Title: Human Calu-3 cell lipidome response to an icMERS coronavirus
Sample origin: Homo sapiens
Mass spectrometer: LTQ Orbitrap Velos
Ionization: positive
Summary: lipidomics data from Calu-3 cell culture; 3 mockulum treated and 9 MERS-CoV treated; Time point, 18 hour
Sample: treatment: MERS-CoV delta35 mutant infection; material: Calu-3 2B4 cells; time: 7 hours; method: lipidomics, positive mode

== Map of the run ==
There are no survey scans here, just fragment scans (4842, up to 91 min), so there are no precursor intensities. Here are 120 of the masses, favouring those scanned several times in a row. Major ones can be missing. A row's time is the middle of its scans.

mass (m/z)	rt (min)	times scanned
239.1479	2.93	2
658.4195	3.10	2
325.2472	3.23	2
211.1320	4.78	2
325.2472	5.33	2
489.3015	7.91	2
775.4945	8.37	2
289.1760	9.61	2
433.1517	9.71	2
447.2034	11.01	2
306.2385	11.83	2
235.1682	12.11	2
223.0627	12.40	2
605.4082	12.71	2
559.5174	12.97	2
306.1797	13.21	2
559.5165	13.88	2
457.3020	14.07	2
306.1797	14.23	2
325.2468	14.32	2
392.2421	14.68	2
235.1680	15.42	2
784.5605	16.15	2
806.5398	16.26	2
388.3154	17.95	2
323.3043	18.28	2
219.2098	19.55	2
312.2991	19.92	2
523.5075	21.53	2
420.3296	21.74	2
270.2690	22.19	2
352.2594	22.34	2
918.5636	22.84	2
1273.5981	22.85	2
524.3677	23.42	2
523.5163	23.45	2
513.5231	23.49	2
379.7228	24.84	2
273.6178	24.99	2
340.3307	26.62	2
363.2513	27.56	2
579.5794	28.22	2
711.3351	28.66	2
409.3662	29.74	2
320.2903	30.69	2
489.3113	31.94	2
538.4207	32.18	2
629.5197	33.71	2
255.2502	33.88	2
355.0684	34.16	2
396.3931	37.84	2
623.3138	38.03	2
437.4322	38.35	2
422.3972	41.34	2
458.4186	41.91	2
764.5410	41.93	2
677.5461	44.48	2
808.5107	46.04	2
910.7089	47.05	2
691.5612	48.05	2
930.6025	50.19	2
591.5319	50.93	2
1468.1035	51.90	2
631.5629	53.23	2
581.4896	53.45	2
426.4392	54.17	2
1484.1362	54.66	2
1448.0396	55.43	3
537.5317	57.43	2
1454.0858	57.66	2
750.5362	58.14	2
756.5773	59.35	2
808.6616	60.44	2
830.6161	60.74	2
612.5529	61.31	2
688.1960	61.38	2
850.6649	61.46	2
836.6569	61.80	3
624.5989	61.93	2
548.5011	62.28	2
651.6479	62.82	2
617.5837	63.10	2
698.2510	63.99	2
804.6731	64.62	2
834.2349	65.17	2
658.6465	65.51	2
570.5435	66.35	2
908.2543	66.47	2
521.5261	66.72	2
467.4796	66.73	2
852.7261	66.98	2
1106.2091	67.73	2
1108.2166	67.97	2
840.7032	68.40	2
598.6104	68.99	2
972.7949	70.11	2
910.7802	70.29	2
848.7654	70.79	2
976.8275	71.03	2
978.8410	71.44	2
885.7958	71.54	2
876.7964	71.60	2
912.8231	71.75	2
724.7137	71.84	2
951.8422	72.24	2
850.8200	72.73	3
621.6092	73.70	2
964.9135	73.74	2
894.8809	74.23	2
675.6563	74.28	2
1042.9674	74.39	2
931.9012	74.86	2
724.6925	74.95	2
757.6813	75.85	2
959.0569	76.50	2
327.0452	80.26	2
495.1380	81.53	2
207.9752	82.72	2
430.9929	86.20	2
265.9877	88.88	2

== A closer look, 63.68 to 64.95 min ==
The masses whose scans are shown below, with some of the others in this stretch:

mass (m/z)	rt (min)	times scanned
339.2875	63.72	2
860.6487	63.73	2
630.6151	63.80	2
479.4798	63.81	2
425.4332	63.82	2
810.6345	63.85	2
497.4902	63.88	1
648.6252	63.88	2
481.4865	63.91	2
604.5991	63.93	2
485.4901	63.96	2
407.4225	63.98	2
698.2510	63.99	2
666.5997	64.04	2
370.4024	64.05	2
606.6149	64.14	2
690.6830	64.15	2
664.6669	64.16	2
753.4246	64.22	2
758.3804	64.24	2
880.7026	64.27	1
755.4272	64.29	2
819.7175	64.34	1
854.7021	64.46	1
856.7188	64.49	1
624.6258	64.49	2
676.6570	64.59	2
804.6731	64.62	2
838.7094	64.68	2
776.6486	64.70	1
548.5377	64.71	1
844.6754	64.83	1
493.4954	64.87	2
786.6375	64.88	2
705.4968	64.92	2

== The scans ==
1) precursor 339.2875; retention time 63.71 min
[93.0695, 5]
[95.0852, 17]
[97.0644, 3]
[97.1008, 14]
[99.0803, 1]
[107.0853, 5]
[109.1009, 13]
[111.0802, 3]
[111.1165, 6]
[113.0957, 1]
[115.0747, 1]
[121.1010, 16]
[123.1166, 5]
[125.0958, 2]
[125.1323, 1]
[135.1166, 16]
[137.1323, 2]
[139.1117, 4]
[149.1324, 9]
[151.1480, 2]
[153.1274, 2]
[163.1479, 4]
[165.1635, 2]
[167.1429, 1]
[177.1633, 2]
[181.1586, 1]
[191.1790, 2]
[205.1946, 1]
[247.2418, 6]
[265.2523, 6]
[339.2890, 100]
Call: C21H39O3+; most likely C21H40O4 as [M+H-H2O]+. No structure assigned. Estimated probability 0.84.
Peak formulas, by exact mass: 93.0695 C7H9+ | 95.0852 C7H11+ | 97.0644 C6H9O+ | 97.1008 C7H13+ | 99.0803 C6H11O+ | 107.0853 C8H11+ | 109.1009 C8H13+ | 111.0802 C7H11O+ | 111.1165 C8H15+ | 121.1010 C9H13+ | 123.1166 C9H15+ | 125.0958 C8H13O+ | 125.1323 C9H17+ | 135.1166 C10H15+ | 137.1323 C10H17+ | 139.1117 C9H15O+ | 149.1324 C11H17+ | 151.1480 C11H19+ | 153.1274 C10H17O+ | 163.1479 C12H19+ | 165.1635 C12H21+ | 167.1429 C11H19O+ | 177.1633 C13H21+ | 191.1790 C14H23+ | 205.1946 C15H25+ | 247.2418 C18H31+ (C3H8O3 lost) | 265.2523 C18H33O+ (C3H6O2 lost) | 339.2890 precursor

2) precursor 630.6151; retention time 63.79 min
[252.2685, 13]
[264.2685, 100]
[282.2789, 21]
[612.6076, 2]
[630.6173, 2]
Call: A weak lead: Cer 42:2;O2, C42H81NO3, [M+H-H2O]+. Estimated probability 0.67.
Peak formulas, by exact mass: 252.2685 C17H34N+ | 264.2685 C18H34N+ | 282.2789 C18H36NO+ | 630.6173 precursor

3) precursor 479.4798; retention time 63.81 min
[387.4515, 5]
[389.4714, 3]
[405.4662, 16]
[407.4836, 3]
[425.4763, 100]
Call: Ion formula probably C32H63O2+. A better scan would help confirm this. Much of the strong signal is not assigned to this ion.

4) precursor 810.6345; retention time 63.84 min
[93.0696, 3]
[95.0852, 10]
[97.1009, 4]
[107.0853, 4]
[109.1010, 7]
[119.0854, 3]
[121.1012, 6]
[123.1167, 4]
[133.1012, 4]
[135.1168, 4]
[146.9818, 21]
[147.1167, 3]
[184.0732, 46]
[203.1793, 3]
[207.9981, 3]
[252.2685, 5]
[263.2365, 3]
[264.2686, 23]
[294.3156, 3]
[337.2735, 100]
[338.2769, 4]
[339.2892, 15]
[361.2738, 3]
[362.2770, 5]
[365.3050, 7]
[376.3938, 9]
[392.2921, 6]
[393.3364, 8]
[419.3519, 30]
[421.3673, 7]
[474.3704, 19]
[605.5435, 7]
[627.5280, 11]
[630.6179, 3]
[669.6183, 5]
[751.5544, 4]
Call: Ion formula probably C47H89NO7P+. Estimated probability 0.59.
Peak formulas, by exact mass: 95.0852 C7H11+ | 109.1010 C8H13+ | 121.1012 C9H13+ | 135.1168 C10H15+ | 184.0732 C5H15NO4P+ | 252.2685 C17H34N+ | 264.2686 C18H34N+ | 337.2735 C21H37O3+ | 339.2892 C21H39O3+ | 365.3050 C23H41O3+ | 376.3938 C26H50N+ | 392.2921 C20H43NO4P+ | 393.3364 C25H45O3+ | 419.3519 C27H47O3+ | 421.3673 C27H49O3+ | 474.3704 C26H53NO4P+ | 669.6183 C45H81O3+

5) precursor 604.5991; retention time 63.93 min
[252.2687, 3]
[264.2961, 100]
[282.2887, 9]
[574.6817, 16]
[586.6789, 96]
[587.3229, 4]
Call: The ion is C40H78NO2+. A better scan would help confirm this. Much of the strong signal is not assigned to this ion.

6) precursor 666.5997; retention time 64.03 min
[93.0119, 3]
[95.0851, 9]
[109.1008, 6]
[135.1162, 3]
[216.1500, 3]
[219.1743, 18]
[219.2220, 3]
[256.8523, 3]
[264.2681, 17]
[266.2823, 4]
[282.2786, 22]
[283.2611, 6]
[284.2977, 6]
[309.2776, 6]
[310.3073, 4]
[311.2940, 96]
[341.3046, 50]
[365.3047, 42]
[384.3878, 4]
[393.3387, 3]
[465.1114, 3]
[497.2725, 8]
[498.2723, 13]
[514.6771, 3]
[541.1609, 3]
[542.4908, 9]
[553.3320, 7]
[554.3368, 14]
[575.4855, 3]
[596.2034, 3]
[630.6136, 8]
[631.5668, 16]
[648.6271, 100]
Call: The ion is C41H80NO5+. Estimated probability 1.00.
Peak formulas, by exact mass: 95.0851 C7H11+ | 109.1008 C8H13+ | 219.1743 C15H23O+ | 264.2681 C18H34N+ | 282.2786 C18H36NO+ | 309.2776 C20H37O2+ | 311.2940 C20H39O2+ | 341.3046 C21H41O3+ | 365.3047 C23H41O3+ | 631.5668 C41H75O4+ (H2O + NH3 lost)

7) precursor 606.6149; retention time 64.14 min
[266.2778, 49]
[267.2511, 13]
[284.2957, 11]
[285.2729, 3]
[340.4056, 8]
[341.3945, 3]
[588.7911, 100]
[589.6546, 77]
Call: The ion is C40H80NO2+. A better scan would help confirm this. Much of the strong signal is not assigned to this ion.

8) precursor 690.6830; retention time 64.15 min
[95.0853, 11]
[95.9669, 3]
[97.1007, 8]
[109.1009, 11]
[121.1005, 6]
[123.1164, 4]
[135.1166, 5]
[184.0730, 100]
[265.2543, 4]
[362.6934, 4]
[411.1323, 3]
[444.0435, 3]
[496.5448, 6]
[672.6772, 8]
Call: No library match. No confident formula. By mass alone: 121.1005 C9H13+, 109.1009 C8H13+, 97.1007 C7H13+, 95.0853 C7H11+.

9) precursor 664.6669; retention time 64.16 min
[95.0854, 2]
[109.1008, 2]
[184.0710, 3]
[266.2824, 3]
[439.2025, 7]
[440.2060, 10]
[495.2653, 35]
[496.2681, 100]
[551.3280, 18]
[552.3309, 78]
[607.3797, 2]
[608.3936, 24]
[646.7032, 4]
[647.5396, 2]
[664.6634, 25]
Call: Reads as inorganic or metal-containing ion. A better scan would help confirm this. Estimated probability 0.78.

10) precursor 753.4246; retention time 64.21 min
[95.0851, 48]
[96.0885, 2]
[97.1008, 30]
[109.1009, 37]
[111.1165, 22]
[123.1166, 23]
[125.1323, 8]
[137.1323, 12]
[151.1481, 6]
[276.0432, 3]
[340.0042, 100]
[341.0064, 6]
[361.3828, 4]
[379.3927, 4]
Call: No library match. No confident formula. By mass alone: 151.1481 C11H19+, 137.1323 C10H17+, 125.1323 C9H17+, 123.1166 C9H15+, 111.1165 C8H15+, 109.1009 C8H13+, 97.1008 C7H13+, 95.0851 C7H11+.

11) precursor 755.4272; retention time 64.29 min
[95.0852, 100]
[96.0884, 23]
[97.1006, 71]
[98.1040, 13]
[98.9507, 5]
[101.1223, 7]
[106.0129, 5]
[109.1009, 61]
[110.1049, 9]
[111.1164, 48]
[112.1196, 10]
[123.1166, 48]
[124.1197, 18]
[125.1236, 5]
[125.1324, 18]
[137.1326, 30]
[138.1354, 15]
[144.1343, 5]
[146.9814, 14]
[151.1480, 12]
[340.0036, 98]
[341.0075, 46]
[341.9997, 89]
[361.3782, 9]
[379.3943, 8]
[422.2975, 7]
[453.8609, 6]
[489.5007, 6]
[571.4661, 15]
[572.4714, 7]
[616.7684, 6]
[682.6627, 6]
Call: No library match. No confident formula. By mass alone: 151.1480 C11H19+, 137.1326 C10H17+, 125.1324 C9H17+, 123.1166 C9H15+, 111.1164 C8H15+, 109.1009 C8H13+, 97.1006 C7H13+, 95.0852 C7H11+.

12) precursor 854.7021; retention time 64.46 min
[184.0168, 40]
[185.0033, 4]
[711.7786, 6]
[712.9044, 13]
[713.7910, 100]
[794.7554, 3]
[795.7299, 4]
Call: Ion formula probably C47H98N3NaO6P+. Another ion of the same compound would help confirm this. Much of the strong signal is not assigned to this ion.

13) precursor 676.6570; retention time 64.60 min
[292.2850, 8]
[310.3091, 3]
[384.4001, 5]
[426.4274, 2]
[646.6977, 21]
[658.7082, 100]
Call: Reads as inorganic or metal-containing ion. A better scan would help confirm this. Estimated probability 0.78.

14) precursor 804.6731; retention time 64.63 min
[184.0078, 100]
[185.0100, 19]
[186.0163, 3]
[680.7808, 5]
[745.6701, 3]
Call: Ion formula probably C46H93NO7P+. What was isolated is the M+2 isotope of that ion.

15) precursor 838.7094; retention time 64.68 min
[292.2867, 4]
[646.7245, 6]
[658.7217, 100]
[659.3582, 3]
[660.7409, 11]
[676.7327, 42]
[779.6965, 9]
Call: C50H96NO8+; most likely C50H95NO8 as [M+H]+. No structure assigned. Estimated probability 0.91. Class: Sphingolipids. A better scan would help confirm this.
Peak formulas, by exact mass: 646.7245 C45H92N+ | 658.7217 C46H92N+ | 676.7327 C46H94NO+

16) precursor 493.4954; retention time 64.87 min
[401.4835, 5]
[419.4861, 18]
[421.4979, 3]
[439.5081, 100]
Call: Ion formula probably C33H65O2+. A better scan would help confirm this. Much of the strong signal is not assigned to this ion.

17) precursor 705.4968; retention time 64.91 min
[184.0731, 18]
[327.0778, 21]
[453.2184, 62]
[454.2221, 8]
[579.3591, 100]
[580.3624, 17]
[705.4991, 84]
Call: Ion formula probably C45H70O4P+. A better scan would help confirm this. Estimated probability 0.71.
Peak formulas, by exact mass: 327.0778 C18H16O4P+ | 453.2184 C27H34O4P+ | 579.3591 C36H52O4P+ | 705.4991 precursor
Ranked candidates for C45H69O4P [M+H]+: tris(4-nonylphenyl) phosphate, CCCCCCCCCc1ccc(OP(=O)(Oc2ccc(CCCCCCCCC)cc2)Oc2ccc(CCCCCCCCC)cc2)cc1: 5% | tris(2-nonylphenyl) phosphate, CCCCCCCCCc1ccccc1OP(=O)(Oc1ccccc1CCCCCCCCC)Oc1ccccc1CCCCCCCCC: 5% | other: 90%

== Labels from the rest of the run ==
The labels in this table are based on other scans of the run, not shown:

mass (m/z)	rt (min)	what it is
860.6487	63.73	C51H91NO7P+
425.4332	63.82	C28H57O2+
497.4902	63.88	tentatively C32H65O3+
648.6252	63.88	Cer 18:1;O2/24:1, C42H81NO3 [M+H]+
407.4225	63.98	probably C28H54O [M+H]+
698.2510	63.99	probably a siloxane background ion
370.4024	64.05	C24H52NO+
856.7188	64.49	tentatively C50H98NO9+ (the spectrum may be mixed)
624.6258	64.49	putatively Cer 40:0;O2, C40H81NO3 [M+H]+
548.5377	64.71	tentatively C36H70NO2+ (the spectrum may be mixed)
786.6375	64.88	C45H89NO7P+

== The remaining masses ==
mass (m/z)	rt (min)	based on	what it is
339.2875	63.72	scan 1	probably C21H40O4 [M+H-H2O]+
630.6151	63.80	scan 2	tentatively Cer 42:2;O2, C42H81NO3 [M+H-H2O]+
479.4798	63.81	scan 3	tentatively C32H63O2+ (the spectrum may be mixed)
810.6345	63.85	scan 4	tentatively C47H89NO7P+
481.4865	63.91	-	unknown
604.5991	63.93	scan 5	probably C40H78NO2+ (the spectrum may be mixed)
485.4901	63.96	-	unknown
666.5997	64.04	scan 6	C41H80NO5+
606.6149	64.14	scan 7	probably C40H80NO2+ (the spectrum may be mixed)
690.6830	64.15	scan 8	unknown
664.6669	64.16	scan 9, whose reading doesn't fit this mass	unknown
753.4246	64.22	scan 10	unknown
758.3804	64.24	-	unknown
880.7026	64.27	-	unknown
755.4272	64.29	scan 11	unknown
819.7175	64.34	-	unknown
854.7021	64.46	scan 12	tentatively C47H98N3NaO6P+ (the spectrum may be mixed)
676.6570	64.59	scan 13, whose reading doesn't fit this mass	unknown
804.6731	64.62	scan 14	perhaps an isotope peak of C46H93NO7P+
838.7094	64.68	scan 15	probably C50H95NO8 [M+H]+
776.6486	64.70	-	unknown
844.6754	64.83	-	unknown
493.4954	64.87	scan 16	tentatively C33H65O2+ (the spectrum may be mixed)
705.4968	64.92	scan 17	tentatively C45H70O4P+